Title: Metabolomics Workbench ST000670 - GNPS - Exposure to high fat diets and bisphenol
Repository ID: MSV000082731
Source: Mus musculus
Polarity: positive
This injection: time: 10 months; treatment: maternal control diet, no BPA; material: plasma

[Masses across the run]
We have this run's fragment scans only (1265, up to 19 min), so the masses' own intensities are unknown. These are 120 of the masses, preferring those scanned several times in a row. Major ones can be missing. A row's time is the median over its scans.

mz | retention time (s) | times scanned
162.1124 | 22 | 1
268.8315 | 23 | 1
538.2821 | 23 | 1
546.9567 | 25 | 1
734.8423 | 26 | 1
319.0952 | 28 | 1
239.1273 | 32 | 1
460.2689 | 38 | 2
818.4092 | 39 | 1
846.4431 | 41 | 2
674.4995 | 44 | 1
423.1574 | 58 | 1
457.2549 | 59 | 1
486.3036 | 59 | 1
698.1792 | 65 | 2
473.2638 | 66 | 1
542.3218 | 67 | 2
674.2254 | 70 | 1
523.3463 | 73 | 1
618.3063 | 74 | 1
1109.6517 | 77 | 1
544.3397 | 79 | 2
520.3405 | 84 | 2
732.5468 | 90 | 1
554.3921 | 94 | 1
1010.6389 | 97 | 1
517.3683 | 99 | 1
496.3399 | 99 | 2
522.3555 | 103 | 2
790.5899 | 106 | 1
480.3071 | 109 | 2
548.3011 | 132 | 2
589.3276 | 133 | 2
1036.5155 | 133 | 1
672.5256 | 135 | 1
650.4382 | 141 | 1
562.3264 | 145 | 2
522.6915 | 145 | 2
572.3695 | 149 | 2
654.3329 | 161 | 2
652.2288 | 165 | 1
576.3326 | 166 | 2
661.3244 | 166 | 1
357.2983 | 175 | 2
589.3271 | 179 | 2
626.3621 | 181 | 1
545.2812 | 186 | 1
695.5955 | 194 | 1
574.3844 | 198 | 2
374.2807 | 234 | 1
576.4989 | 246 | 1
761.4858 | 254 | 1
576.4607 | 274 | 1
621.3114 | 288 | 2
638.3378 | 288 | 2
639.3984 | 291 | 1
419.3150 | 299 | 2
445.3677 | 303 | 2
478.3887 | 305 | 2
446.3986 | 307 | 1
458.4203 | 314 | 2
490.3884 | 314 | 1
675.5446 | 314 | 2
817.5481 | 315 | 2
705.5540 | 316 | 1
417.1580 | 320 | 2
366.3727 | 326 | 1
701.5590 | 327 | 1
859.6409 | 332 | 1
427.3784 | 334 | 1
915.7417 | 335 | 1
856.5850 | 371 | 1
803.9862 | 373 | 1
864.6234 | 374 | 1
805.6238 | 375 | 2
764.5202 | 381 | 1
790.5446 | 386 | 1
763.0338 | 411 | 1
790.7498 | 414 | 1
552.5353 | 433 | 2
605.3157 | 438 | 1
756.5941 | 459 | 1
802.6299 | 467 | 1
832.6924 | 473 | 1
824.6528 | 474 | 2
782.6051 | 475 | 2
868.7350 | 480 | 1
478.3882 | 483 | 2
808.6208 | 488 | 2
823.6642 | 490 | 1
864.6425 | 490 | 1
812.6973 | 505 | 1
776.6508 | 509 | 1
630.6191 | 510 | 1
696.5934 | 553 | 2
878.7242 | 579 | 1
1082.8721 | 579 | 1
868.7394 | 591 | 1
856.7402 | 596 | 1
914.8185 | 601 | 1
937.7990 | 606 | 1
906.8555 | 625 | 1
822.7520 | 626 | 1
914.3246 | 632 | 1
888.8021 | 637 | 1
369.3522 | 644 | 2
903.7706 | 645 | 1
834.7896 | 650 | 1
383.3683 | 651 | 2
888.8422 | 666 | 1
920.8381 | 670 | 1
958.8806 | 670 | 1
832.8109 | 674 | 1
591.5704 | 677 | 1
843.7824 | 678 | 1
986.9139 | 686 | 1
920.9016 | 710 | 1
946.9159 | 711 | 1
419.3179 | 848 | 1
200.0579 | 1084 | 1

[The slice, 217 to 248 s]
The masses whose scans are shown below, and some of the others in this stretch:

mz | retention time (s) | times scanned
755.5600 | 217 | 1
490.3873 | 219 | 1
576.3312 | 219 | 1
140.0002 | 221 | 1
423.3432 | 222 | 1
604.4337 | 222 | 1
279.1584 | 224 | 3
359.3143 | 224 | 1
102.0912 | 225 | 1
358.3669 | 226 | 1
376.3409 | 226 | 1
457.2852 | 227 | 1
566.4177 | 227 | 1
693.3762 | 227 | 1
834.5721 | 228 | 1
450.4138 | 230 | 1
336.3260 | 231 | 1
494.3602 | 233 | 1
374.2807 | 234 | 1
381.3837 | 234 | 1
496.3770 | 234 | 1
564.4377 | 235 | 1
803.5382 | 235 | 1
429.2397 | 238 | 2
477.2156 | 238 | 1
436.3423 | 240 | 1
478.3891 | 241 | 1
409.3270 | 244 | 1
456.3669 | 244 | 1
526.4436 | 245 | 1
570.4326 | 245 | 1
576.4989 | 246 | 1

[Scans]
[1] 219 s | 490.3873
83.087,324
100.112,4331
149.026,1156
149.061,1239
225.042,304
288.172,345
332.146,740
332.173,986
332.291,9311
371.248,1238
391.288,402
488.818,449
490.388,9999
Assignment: Best ion formula, uncertain: C30H52NO4+. A better scan would help confirm this.
Assigned peaks:
100.112 C6H14N+
490.388 C30H52NO4+ (precursor)

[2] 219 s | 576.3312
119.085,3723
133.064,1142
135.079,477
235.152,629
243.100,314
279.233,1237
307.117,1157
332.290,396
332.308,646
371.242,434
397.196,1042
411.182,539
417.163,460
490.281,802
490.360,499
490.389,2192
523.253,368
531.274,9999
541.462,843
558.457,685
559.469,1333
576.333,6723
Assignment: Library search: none. No confident formula. Losses from the precursor: C2H7N to 531.274. By mass alone: 119.085 C9H11+.

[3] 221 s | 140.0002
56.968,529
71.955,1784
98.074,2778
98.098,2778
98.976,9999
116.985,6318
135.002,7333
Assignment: Likely inorganic or metal-containing ion.

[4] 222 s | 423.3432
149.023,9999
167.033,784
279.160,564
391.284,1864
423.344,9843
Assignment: Best ion formula, uncertain: C24H48NaO4+. A better scan would help confirm this.

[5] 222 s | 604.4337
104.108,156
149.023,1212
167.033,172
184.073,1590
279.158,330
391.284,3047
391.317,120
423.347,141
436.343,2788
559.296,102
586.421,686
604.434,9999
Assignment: Level 3: LPC 24:2 | C32H62NO7P | [M+H]+.
Assigned peaks:
149.023 C8H5O3+
167.033 C8H7O4+
184.073 C5H15NO4P+
423.347 C26H47O4+
436.343 C26H46NO4+
586.421 C32H61NO6P+
604.434 C32H63NO7P+ (precursor)

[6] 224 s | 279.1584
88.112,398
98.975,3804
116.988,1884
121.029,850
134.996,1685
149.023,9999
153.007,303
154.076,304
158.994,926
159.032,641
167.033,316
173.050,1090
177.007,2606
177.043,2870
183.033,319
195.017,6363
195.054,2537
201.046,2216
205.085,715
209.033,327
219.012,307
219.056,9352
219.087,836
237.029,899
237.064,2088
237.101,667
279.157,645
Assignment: Ion formula C16H23O4+; adduct and structure open. Possibly formed in the source. Some main peaks are unassigned, so the spectrum may be mixed.

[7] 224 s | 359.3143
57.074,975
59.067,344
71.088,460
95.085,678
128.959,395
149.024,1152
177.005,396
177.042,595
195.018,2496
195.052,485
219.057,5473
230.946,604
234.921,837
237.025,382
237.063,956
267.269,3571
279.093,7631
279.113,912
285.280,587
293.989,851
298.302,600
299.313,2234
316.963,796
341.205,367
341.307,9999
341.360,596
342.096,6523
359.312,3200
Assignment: Ion formula C21H43O4+; adduct and structure open. A better scan would help confirm this.

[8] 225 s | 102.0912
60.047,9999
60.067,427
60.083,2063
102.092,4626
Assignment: Best ion formula, uncertain: C5H12NO+.

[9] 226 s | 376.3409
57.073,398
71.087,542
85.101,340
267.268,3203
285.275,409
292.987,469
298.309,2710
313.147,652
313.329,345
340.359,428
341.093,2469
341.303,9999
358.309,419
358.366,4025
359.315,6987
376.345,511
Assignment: Best ion formula, uncertain: C21H46NO4+. Another ion of the same compound would help confirm this.

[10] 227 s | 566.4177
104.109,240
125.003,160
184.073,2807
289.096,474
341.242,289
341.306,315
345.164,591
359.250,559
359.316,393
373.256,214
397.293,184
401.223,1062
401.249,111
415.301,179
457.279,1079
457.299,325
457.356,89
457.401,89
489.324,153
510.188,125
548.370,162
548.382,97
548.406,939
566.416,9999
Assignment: Likely the lipid LPC 21:0 (C29H60NO7P, [M+H]+).
Assigned peaks:
184.073 C5H15NO4P+
341.306 C21H41O3+
359.316 C21H43O4+
548.406 C29H59NO6P+
566.416 C29H61NO7P+ (precursor)

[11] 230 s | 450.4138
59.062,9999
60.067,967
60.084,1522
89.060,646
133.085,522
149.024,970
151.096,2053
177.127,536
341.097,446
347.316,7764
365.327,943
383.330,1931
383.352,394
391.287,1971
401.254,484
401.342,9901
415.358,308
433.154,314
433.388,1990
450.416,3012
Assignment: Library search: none. No confident formula. Losses from the precursor: NH3 to 433.388. By mass alone: 89.060 C4H9O2+.

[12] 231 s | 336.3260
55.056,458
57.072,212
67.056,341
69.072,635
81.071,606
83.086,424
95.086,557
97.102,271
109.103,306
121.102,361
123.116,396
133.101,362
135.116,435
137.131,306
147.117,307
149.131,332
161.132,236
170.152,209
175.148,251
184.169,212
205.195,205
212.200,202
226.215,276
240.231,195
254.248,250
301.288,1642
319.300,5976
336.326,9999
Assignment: Ion formula C22H42NO+; adduct and structure open.
Assigned peaks:
81.071 C6H9+
83.086 C6H11+
95.086 C7H11+
97.102 C7H13+
121.102 C9H13+
133.101 C10H13+
147.117 C11H15+
175.148 C13H19+
254.248 C16H32NO+
301.288 C22H37+
319.300 C22H39O+
336.326 C22H42NO+ (precursor)

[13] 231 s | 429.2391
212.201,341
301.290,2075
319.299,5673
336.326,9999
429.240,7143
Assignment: Best ion formula, uncertain: C22H38O6P+. Possibly formed in the source. Some main peaks are unassigned, so the spectrum may be mixed.

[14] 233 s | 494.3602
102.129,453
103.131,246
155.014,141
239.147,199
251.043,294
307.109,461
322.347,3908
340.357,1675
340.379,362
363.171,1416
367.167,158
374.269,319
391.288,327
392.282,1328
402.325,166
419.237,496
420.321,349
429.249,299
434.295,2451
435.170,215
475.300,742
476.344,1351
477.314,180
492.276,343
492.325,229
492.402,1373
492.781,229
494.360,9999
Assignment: Likely the lipid LPE O-20:1 (C25H52NO6P, [M+H]+).

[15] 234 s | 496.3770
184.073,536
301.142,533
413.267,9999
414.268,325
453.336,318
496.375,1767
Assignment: Best ion formula, uncertain: C25H55NO6P+. A better scan would help confirm this. Some main peaks are unassigned, so the spectrum may be mixed.

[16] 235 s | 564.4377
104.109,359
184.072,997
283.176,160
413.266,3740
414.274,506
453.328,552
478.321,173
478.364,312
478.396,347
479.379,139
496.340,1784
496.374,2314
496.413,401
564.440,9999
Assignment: Best ion formula, uncertain: C30H63NO6P+. A better scan would help confirm this.

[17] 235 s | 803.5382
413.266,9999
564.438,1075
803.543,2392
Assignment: Best ion formula, uncertain: C48H76NaO8+. A better scan would help confirm this.
Assigned peaks:
413.266 C24H38NaO4+
803.543 C48H76NaO8+ (precursor)

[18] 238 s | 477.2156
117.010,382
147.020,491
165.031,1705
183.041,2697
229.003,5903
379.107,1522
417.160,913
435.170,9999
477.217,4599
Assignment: Best ion formula, uncertain: C22H39O7P2+. Likely class: Benzene and substituted derivatives.
Assigned peaks:
147.020 C5H8O3P+
165.031 C5H10O4P+
229.003 C5H11O6P2+
379.107 C15H25O7P2+
417.160 C19H31O6P2+
435.170 C19H33O7P2+
477.217 C22H39O7P2+ (precursor)

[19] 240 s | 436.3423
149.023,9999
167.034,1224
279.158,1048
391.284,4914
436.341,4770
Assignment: Likely formula C26H42O4 ([M+NH4]+, ion C26H46NO4+). Likely class: Benzene and substituted derivatives. A better scan would help confirm this.
Assigned peaks:
149.023 C8H5O3+
167.034 C8H7O4+
279.158 C16H23O4+
391.284 C24H39O4+
436.341 C26H46NO4+ (precursor)

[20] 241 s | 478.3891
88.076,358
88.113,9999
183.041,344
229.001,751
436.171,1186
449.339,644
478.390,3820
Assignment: Best ion formula, uncertain: C29H52NO4+. The call may need more than this one scan.
Assigned peaks:
88.113 C5H14N+
478.390 C29H52NO4+ (precursor)

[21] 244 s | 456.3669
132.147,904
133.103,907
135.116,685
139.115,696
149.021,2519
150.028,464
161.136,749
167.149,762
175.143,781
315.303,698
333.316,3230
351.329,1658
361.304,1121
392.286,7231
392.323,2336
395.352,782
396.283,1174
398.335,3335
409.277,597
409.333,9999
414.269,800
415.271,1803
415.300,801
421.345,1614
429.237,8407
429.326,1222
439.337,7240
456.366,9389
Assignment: Best ion formula, uncertain: C26H50NO5+. A better scan would help confirm this.

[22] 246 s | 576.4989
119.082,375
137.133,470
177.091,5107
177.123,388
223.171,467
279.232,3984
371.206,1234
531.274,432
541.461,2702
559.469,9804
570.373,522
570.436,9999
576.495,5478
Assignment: Best ion formula, uncertain: C36H66NO4+.
Assigned peaks:
137.133 C10H17+
177.091 C11H13O2+
279.232 C18H31O2+
541.461 C36H61O3+
559.469 C36H63O4+
576.495 C36H66NO4+ (precursor)

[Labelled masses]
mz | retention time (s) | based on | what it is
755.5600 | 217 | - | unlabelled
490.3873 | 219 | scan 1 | tentatively C30H52NO4+
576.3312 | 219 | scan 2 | unlabelled
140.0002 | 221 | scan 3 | probably an inorganic or metal-containing ion
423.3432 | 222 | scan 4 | tentatively C24H48NaO4+
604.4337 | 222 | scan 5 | LPC 24:2, C32H62NO7P [M+H]+
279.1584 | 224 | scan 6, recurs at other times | probably C16H23O4+ (the spectrum may be mixed) (perhaps background, or a peak's tail)
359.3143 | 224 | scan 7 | probably C21H43O4+
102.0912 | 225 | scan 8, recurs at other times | tentatively C5H12NO+ (perhaps background, or a peak's tail)
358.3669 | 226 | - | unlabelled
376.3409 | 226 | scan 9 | tentatively C21H46NO4+
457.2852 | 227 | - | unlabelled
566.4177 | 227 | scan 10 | likely LPC 21:0, C29H60NO7P [M+H]+
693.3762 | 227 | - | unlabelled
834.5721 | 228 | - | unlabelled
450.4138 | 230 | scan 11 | unlabelled
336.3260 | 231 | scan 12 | C22H42NO+
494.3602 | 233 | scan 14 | likely LPE O-20:1, C25H52NO6P [M+H]+
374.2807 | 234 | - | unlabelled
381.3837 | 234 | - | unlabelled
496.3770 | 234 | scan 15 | tentatively C25H55NO6P+ (the spectrum may be mixed)
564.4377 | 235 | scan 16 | tentatively C30H63NO6P+
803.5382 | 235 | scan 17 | tentatively C48H76NaO8+
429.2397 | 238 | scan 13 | tentatively C22H38O6P+ (the spectrum may be mixed)
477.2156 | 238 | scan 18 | tentatively C22H39O7P2+
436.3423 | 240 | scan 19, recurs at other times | probably C26H42O4 [M+NH4]+ (perhaps background, or a peak's tail)
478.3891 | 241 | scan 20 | tentatively C29H52NO4+
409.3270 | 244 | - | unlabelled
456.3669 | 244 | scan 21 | tentatively C26H50NO5+
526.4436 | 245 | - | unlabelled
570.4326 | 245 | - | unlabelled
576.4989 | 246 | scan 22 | tentatively C36H66NO4+